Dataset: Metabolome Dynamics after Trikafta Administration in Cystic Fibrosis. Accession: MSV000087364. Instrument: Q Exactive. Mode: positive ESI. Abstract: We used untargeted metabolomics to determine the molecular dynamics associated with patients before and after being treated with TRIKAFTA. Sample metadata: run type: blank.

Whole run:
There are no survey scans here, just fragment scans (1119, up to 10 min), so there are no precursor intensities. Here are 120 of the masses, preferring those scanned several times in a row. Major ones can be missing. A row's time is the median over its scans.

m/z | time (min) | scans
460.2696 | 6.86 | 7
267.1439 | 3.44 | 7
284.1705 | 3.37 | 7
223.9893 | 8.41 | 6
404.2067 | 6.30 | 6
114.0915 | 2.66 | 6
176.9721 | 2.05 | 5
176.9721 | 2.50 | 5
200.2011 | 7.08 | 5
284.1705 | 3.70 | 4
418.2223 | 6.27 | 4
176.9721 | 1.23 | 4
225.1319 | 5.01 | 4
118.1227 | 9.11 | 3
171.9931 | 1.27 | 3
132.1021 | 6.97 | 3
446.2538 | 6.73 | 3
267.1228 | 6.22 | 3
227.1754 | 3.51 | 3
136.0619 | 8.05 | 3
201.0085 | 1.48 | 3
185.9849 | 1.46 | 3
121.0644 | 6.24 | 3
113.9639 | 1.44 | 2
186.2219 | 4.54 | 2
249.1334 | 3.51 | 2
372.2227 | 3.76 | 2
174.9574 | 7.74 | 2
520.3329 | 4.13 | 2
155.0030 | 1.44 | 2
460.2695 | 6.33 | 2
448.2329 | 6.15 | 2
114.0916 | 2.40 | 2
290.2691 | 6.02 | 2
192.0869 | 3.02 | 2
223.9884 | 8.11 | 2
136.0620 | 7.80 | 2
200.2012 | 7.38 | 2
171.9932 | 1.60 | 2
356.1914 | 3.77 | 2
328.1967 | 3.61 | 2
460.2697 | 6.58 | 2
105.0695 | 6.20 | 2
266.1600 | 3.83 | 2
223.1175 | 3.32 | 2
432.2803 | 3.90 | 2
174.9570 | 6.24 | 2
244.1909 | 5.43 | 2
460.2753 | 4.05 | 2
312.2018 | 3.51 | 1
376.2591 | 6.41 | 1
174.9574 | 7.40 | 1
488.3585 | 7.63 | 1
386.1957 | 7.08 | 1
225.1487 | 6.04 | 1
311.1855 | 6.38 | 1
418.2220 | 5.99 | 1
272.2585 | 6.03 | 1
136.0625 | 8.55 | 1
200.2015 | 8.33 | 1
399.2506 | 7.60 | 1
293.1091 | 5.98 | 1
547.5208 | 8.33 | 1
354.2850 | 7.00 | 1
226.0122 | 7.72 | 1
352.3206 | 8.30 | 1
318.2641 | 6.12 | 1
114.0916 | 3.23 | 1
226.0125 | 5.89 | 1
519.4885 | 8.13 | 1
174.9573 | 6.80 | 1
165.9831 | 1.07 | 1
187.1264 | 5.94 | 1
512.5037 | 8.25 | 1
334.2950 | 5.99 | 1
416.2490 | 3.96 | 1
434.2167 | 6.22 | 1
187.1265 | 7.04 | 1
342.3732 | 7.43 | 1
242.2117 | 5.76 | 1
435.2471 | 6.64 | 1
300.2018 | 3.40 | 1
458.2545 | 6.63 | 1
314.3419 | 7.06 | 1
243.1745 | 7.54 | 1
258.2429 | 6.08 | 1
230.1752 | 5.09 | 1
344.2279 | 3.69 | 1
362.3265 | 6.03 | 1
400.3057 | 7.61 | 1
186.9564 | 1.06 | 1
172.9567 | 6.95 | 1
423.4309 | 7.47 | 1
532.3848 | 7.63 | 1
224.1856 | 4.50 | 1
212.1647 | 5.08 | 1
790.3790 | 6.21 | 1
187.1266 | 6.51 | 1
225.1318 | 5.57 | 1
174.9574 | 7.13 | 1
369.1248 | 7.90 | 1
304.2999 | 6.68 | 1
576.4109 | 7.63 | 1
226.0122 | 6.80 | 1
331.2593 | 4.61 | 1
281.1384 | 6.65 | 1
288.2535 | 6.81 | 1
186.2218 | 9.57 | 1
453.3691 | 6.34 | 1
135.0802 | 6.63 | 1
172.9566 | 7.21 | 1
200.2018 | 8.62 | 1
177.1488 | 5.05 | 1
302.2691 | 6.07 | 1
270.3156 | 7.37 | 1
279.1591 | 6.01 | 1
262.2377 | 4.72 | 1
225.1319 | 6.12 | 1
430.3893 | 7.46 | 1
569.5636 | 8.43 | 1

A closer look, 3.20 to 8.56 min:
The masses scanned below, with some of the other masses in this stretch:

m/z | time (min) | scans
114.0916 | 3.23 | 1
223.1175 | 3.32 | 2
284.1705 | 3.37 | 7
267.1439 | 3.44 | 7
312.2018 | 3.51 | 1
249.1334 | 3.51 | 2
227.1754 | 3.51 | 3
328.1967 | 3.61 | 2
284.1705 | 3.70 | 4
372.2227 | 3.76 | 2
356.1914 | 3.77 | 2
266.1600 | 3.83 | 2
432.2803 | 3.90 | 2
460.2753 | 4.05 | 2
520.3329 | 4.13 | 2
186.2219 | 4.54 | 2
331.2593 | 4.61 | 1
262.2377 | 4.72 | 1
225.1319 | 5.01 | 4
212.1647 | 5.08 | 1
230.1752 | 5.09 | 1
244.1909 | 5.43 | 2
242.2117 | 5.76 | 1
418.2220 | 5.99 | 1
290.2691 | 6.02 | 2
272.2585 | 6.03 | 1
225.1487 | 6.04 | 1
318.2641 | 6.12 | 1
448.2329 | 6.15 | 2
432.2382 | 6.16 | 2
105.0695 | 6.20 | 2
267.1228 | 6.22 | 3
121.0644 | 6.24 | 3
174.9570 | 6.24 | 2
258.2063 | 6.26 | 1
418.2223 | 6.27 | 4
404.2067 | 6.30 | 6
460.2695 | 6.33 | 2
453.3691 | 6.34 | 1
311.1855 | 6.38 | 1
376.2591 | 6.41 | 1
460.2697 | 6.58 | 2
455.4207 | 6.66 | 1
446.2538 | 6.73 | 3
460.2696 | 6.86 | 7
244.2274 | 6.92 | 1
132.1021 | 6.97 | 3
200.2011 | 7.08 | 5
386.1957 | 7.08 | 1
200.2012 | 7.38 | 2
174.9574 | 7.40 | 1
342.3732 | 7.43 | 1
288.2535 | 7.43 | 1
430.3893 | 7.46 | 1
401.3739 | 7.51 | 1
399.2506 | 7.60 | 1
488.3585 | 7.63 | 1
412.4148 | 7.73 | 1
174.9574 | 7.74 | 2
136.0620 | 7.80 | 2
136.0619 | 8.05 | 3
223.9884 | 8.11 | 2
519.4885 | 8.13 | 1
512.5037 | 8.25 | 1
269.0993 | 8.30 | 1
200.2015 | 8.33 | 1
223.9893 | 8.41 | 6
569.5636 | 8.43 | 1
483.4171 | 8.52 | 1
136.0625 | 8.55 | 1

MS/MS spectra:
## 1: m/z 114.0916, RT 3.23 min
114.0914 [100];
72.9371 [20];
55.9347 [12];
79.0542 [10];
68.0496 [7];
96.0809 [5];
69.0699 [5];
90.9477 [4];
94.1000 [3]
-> C6H12NO+; most likely C6H11NO as [M+H]+. No structure assigned.

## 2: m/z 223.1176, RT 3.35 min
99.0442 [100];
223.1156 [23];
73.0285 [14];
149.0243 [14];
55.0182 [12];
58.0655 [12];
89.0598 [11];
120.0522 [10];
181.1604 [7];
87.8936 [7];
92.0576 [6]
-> C9H19O6+; most likely C9H18O6 as [M+H]+. No structure assigned.
Assigned peaks:
- 55.0182: C3H3O+
- 73.0285: C3H5O2+
- 89.0598: C4H9O2+
- 99.0442: C5H7O2+
- 223.1156: precursor
Possible structures for C9H18O6 [M+H]+ (probability):
- O=C(CCOCCOCCO)OCCO (in silico) 0.07
- O=C(CCO)OCCOCCOCCO (in silico) 0.07
- 2-[1,1-bis(2-hydroxyethoxy)prop-1-en-2-yloxy]ethanol, CC(OCCO)=C(OCCO)OCCO 0.05
- none of these 0.81

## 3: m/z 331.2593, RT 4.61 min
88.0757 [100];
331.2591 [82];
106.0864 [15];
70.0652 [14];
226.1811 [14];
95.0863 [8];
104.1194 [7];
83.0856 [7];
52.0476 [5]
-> C17H35N2O4+; most likely C17H34N2O4 as [M+H]+. No structure assigned.
Assigned peaks:
- 70.0652: C4H8N+
- 83.0856: C6H11+
- 88.0757: C4H10NO+
- 95.0863: C7H11+
- 106.0864: C4H12NO2+
- 226.1811: C13H24NO2+
- 331.2591: precursor

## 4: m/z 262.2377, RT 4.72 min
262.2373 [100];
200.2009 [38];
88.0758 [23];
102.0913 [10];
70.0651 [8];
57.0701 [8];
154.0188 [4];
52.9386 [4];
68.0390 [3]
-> Tentatively 2-[2-(2-hydroxyethoxy)ethyl-octylamino]ethanol, CCCCCCCCN(CCO)CCOCCO (C14H31NO3, [M+H]+). Likely class: Organonitrogen compounds.
Assigned peaks:
- 57.0701: C4H9+
- 70.0651: C4H8N+
- 88.0758: C4H10NO+
- 102.0913: C5H12NO+
- 200.2009: C12H26NO+
- 262.2373: precursor
Possible structures for C14H31NO3 [M+H]+ (probability):
- 2-[2-(2-hydroxyethoxy)ethyl-octylamino]ethanol, CCCCCCCCN(CCO)CCOCCO 0.69
- none of these 0.31

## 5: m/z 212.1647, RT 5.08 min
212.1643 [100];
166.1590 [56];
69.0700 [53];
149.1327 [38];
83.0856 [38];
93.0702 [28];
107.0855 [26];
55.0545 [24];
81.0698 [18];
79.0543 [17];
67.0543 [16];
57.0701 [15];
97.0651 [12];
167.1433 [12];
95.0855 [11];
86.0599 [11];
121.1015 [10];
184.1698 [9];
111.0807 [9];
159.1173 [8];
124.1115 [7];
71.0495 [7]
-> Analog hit: Dodecanedioic acid | O=C(O)CCCCCCCCCCC(=O)O | [M+H-H2O]+ | delta -0.9840 | +HN -O. That gives C12H22NO2+. The scaffold is a hypothesis.
Assigned peaks:
- 55.0545: C4H7+
- 57.0701: C4H9+
- 67.0543: C5H7+
- 69.0700: C5H9+
- 71.0495: C4H7O+
- 79.0543: C6H7+
- 81.0698: C6H9+
- 83.0856: C6H11+
- 93.0702: C7H9+
- 95.0855: C7H11+
- 97.0651: C6H9O+
- 107.0855: C8H11+
- 111.0807: C7H11O+
- 121.1015: C9H13+
- 124.1115: C8H14N+
- 149.1327: C11H17+
- 159.1173: C12H15+
- 166.1590: C11H20N+
- 167.1433: C11H19O+
- 212.1643: precursor

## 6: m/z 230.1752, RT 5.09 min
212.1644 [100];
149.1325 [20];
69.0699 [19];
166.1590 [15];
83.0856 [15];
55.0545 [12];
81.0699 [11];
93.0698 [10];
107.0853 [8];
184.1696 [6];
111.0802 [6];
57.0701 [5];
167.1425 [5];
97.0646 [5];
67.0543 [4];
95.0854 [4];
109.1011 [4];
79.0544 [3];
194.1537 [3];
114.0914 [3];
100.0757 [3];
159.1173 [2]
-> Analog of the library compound (CCCC(C)CC(CN)CC(=O)O); mass difference +42.0106, +C2H2O. Ion C12H24NO3+, neutral C12H23NO3. The formula is firmer than the structure.
Assigned peaks:
- 55.0545: C4H7+
- 57.0701: C4H9+
- 67.0543: C5H7+
- 69.0699: C5H9+
- 79.0544: C6H7+
- 81.0699: C6H9+
- 83.0856: C6H11+
- 93.0698: C7H9+
- 95.0854: C7H11+
- 97.0646: C6H9O+
- 100.0757: C5H10NO+
- 107.0853: C8H11+
- 109.1011: C8H13+
- 111.0802: C7H11O+
- 167.1425: C11H19O+
- 194.1537: C12H20NO+
- 212.1644: C12H22NO2+

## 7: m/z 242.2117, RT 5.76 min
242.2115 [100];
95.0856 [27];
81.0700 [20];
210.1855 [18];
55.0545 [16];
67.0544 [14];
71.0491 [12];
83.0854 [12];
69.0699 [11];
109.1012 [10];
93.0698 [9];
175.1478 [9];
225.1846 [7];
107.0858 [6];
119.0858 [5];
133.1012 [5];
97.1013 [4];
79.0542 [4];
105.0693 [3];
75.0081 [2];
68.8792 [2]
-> C14H28NO2+; most likely C14H27NO2 as [M+H]+. No structure assigned.
Assigned peaks:
- 55.0545: C4H7+
- 67.0544: C5H7+
- 69.0699: C5H9+
- 71.0491: C4H7O+
- 79.0542: C6H7+
- 81.0700: C6H9+
- 83.0854: C6H11+
- 93.0698: C7H9+
- 95.0856: C7H11+
- 97.1013: C7H13+
- 105.0693: C8H9+
- 107.0858: C8H11+
- 109.1012: C8H13+
- 119.0858: C9H11+
- 133.1012: C10H13+
- 175.1478: C13H19+
- 210.1855: C13H24NO+
- 225.1846: C14H25O2+
- 242.2115: precursor
Possible structures for C14H27NO2 [M+H]+ (probability):
- methyl (Z)-13-aminotridec-8-enoate, COC(=O)CCCCCCC=CCCCCN 0.41
- none of these 0.59

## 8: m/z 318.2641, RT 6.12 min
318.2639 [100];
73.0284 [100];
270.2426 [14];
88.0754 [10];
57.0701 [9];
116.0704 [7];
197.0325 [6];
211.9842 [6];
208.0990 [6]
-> Best ion formula, uncertain: C17H36NO4+.
Assigned peaks:
- 57.0701: C4H9+
- 73.0284: C3H5O2+
- 88.0754: C4H10NO+
- 116.0704: C5H10NO2+
- 270.2426: C16H32NO2+
- 318.2639: precursor

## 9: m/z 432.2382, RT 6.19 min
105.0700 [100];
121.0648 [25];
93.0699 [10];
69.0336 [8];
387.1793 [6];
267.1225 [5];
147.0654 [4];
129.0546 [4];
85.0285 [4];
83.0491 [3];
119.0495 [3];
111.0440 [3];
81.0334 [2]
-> Best ion formula, uncertain: C24H34NO6+.
Assigned peaks:
- 69.0336: C4H5O+
- 93.0699: C7H9+
- 105.0700: C8H9+
- 121.0648: C8H9O+
- 147.0654: C6H11O4+
- 267.1225: C14H19O5+
- 387.1793: C22H27O6+

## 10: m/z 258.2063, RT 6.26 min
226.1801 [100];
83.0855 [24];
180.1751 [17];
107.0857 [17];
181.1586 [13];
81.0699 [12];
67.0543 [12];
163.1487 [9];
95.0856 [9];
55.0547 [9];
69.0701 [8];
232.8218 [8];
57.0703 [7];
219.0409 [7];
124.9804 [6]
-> C14H28NO3+; most likely C14H27NO3 as [M+H]+. No structure assigned.
Assigned peaks:
- 55.0547: C4H7+
- 57.0703: C4H9+
- 67.0543: C5H7+
- 69.0701: C5H9+
- 81.0699: C6H9+
- 83.0855: C6H11+
- 95.0856: C7H11+
- 107.0857: C8H11+
- 163.1487: C12H19+
- 180.1751: C12H22N+
- 181.1586: C12H21O+
- 226.1801: C13H24NO2+

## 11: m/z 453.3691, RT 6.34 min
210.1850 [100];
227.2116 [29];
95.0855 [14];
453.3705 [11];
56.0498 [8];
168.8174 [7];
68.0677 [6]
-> Best ion formula, uncertain: C26H49N2O4+.
Assigned peaks:
- 56.0498: C3H6N+
- 95.0855: C7H11+
- 210.1850: C13H24NO+
- 227.2116: C13H27N2O+
- 453.3705: precursor

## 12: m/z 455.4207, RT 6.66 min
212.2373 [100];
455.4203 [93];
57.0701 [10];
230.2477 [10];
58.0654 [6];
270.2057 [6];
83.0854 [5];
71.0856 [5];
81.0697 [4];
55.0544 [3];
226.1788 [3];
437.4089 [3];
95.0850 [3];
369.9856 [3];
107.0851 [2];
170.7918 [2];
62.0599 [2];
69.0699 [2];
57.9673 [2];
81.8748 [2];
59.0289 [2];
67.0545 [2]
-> Best ion formula, uncertain: C27H55N2O3+.
Assigned peaks:
- 57.0701: C4H9+
- 58.0654: C3H8N+
- 71.0856: C5H11+
- 81.0697: C6H9+
- 83.0854: C6H11+
- 212.2373: C14H30N+
- 230.2477: C14H32NO+
- 270.2057: C15H28NO3+
- 455.4203: precursor

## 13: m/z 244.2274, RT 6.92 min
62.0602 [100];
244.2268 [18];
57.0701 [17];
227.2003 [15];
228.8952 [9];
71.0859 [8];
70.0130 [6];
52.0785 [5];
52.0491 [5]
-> [M+H]+ of NAE 12:0, C14H29NO2 (rule-based lipid annotation). The spectrum gives chain length, not branching or attachment site.
Assigned peaks:
- 57.0701: C4H9+
- 62.0602: C2H8NO+
- 71.0859: C5H11+
- 227.2003: C14H27O2+
- 244.2268: precursor

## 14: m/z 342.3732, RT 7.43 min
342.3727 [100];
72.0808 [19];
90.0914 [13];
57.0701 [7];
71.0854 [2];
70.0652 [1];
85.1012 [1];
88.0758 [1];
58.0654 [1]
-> The ion is C22H48NO+. Likely class: Organonitrogen compounds.
Assigned peaks:
- 57.0701: C4H9+
- 58.0654: C3H8N+
- 70.0652: C4H8N+
- 71.0854: C5H11+
- 72.0808: C4H10N+
- 85.1012: C6H13+
- 88.0758: C4H10NO+
- 90.0914: C4H12NO+
- 342.3727: precursor

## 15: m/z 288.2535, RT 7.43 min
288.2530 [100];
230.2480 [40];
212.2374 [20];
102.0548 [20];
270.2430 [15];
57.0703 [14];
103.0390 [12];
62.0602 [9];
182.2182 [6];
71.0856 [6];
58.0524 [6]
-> C16H34NO3+; most likely C16H33NO3 as [M+H]+. No structure assigned.
Assigned peaks:
- 57.0703: C4H9+
- 62.0602: C2H8NO+
- 71.0856: C5H11+
- 102.0548: C4H8NO2+
- 103.0390: C4H7O3+
- 212.2374: C14H30N+
- 230.2480: C14H32NO+
- 270.2430: C16H32NO2+
- 288.2530: precursor

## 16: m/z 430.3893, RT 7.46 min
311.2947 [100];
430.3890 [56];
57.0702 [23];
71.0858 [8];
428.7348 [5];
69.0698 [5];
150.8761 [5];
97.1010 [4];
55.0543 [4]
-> The ion is C25H52NO4+.
Assigned peaks:
- 55.0543: C4H7+
- 57.0702: C4H9+
- 69.0698: C5H9+
- 71.0858: C5H11+
- 97.1010: C7H13+
- 311.2947: C20H39O2+
- 430.3890: precursor

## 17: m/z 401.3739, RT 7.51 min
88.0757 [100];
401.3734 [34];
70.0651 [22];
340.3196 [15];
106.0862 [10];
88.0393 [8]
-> C23H49N2O3+; most likely C23H48N2O3 as [M+H]+. No structure assigned.
Assigned peaks:
- 70.0651: C4H8N+
- 88.0393: C3H6NO2+
- 88.0757: C4H10NO+
- 106.0862: C4H12NO2+
- 401.3734: precursor

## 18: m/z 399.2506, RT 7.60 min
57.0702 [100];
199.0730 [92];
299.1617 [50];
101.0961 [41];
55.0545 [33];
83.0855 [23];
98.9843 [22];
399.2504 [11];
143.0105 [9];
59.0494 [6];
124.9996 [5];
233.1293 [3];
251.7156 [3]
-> C18H39O7P, seen as [M+H]+; assigned to Tri(butoxyethyl)phosphate, CCCCOCCOP(=O)(OCCOCCCC)OCCOCCCC. Likely class: Organic phosphoric acids and derivatives.
Assigned peaks:
- 55.0545: C4H7+
- 57.0702: C4H9+
- 59.0494: C3H7O+
- 83.0855: C6H11+
- 98.9843: H4O4P+
- 101.0961: C6H13O+
- 124.9996: C2H6O4P+
- 143.0105: C2H8O5P+
- 199.0730: C6H16O5P+
- 299.1617: C12H28O6P+
- 399.2504: precursor
Possible structures for C18H39O7P [M+H]+ (probability):
- Tri(butoxyethyl)phosphate, CCCCOCCOP(=O)(OCCOCCCC)OCCOCCCC 0.97
- none of these 0.03

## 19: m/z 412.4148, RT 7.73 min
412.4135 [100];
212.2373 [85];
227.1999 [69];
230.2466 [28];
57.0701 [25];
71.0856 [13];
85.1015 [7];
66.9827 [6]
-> C26H54NO2+; most likely C26H53NO2 as [M+H]+. No structure assigned.
Assigned peaks:
- 57.0701: C4H9+
- 71.0856: C5H11+
- 85.1015: C6H13+
- 212.2373: C14H30N+
- 227.1999: C14H27O2+
- 412.4135: precursor
Possible structures for C26H53NO2 [M+H]+ (probability):
- CCCCCCCCCCCCNCCOC(=O)CCCCCCCCCCC (in silico) 0.14
- none of these 0.86

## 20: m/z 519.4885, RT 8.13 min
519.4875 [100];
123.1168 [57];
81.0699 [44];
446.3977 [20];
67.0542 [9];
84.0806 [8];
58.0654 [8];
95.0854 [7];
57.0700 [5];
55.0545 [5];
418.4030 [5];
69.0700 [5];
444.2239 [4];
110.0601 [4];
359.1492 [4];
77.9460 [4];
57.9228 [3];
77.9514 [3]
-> C33H63N2O2+; most likely C33H62N2O2 as [M+H]+. No structure assigned.
Assigned peaks:
- 55.0545: C4H7+
- 57.0700: C4H9+
- 58.0654: C3H8N+
- 67.0542: C5H7+
- 69.0700: C5H9+
- 81.0699: C6H9+
- 84.0806: C5H10N+
- 95.0854: C7H11+
- 110.0601: C6H8NO+
- 123.1168: C9H15+
- 519.4875: precursor
Possible structures for C33H62N2O2 [M+H]+ (probability):
- CCCCCCCCCCCCCCCCCCCCC1CC(=O)N(C2CC(C)(C)NC(C)(C)C2)C1=O (in silico) 0.19
- CCCCCCCCCCC1(CCCCCCCCCC)CC(=O)N(C2CC(C)(C)NC(C)(C)C2)C1=O 0.05
- none of these 0.76

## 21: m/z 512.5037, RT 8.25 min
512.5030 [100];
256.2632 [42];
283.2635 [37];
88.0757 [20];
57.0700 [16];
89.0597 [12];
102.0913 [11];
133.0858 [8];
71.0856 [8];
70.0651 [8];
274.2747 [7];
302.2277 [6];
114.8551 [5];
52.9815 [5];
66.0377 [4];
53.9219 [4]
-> The ion is C32H66NO3+.
Assigned peaks:
- 57.0700: C4H9+
- 71.0856: C5H11+
- 256.2632: C16H34NO+
- 274.2747: C16H36NO2+
- 283.2635: C18H35O2+
- 512.5030: precursor

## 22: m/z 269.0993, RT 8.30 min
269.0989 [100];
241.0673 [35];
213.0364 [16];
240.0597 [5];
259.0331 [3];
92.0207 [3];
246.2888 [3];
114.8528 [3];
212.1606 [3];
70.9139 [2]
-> C17H16OS, seen as [M+H]+; assigned to 2,4-Diethyl-thioxanthen-9-one, CCc1cc(CC)c2sc3ccccc3c(=O)c2c1.
Assigned peaks:
- 213.0364: C13H9OS+
- 240.0597: C15H12OS+•
- 241.0673: C15H13OS+
- 269.0989: precursor
Possible structures for C17H16OS [M+H]+ (probability):
- 2,4-Diethyl-thioxanthen-9-one, CCc1cc(CC)c2sc3ccccc3c(=O)c2c1 0.91
- none of these 0.09

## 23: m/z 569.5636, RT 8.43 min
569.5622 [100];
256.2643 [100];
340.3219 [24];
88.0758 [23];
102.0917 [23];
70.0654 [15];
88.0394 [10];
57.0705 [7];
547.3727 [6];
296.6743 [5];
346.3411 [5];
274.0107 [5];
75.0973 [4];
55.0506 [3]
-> Fragments with one fitting formula: 102.0917 C5H12NO+, 88.0758 C4H10NO+, 88.0394 C3H6NO2+, 70.0654 C4H8N+. Tentative formulas, best first: C35H73N2O3+, score 0.21. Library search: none.

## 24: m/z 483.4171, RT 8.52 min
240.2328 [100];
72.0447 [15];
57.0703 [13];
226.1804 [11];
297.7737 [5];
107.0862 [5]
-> Fragments with one fitting formula: 72.0447 C3H6NO+, 57.0703 C4H9+. Tentative formulas, best first: C28H55N2O4+, score 0.38. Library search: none.

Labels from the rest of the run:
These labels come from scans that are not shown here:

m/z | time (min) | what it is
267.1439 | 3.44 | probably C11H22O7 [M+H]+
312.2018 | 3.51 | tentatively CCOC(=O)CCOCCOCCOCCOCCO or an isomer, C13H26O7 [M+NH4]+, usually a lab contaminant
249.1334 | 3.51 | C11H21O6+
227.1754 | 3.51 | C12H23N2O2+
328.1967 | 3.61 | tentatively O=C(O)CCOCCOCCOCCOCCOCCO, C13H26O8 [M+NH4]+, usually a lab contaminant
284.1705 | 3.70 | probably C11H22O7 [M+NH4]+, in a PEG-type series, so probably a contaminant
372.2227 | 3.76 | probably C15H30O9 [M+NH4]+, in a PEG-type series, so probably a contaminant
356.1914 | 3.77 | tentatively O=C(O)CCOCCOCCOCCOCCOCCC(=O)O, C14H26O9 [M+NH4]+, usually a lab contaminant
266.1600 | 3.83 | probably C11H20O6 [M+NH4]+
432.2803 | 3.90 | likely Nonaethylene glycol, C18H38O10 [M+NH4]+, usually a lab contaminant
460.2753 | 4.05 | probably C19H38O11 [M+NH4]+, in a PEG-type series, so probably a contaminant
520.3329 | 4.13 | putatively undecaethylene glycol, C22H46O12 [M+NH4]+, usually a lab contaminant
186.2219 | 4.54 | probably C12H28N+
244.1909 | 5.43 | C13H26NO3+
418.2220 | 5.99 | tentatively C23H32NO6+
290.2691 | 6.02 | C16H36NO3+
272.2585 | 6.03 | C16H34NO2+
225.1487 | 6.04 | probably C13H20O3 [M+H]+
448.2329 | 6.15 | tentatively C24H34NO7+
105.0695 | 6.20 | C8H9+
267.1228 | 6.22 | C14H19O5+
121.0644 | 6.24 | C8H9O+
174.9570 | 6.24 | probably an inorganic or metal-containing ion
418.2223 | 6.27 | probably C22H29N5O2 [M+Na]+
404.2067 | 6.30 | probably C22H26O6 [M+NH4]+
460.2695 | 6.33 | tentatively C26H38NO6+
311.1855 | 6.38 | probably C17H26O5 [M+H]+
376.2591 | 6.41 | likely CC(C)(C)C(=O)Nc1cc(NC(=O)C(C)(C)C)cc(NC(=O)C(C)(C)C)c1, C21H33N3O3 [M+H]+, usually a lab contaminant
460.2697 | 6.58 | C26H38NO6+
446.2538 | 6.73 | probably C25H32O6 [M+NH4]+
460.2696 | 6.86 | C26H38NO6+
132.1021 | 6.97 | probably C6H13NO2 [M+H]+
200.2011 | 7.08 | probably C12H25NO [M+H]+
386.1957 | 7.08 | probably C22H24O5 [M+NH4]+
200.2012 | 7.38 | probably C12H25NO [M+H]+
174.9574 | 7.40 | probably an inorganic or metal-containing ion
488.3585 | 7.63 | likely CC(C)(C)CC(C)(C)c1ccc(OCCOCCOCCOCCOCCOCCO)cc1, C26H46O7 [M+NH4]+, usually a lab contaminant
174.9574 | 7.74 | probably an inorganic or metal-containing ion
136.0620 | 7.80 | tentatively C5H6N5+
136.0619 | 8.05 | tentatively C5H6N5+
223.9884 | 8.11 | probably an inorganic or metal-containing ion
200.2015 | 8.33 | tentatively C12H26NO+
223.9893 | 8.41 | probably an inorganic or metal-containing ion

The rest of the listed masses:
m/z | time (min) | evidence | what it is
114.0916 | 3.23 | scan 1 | probably C6H11NO [M+H]+
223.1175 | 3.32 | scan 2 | probably C9H18O6 [M+H]+
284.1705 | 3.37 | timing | probably [M+NH4]+ of the molecule that gives 267.1439 (C11H22O7)
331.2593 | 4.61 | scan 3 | probably C17H34N2O4 [M+H]+
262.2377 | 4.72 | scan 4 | tentatively 2-[2-(2-hydroxyethoxy)ethyl-octylamino]ethanol, C14H31NO3 [M+H]+, usually a lab contaminant
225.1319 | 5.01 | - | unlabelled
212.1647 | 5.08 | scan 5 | C12H22NO2+
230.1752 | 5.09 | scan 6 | C12H24NO3+
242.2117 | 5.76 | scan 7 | probably C14H27NO2 [M+H]+
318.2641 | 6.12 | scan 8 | tentatively C17H36NO4+
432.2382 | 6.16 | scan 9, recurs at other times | tentatively C24H34NO6+ (perhaps background, or a peak's tail)
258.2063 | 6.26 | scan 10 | probably C14H27NO3 [M+H]+
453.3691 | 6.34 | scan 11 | tentatively C26H49N2O4+
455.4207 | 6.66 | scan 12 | tentatively C27H55N2O3+
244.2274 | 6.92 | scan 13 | NAE 12:0, C14H29NO2 [M+H]+
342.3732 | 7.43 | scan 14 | C22H48NO+
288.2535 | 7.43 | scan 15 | probably C16H33NO3 [M+H]+
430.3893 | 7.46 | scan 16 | C25H52NO4+
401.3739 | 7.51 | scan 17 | probably C23H48N2O3 [M+H]+
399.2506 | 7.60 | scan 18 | Tri(butoxyethyl)phosphate, C18H39O7P [M+H]+, usually a lab contaminant
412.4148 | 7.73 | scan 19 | probably C26H53NO2 [M+H]+
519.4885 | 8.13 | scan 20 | probably C33H62N2O2 [M+H]+
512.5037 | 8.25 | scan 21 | C32H66NO3+
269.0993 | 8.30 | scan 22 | 2,4-Diethyl-thioxanthen-9-one, C17H16OS [M+H]+, usually a lab contaminant
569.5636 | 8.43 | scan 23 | unlabelled
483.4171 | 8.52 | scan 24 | unlabelled
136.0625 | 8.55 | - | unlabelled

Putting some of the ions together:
- At 3.44 min, 2 masses probably come from one molecule, C11H22O7: 267.1439 [M+H]+ and 284.1705 [M+NH4]+.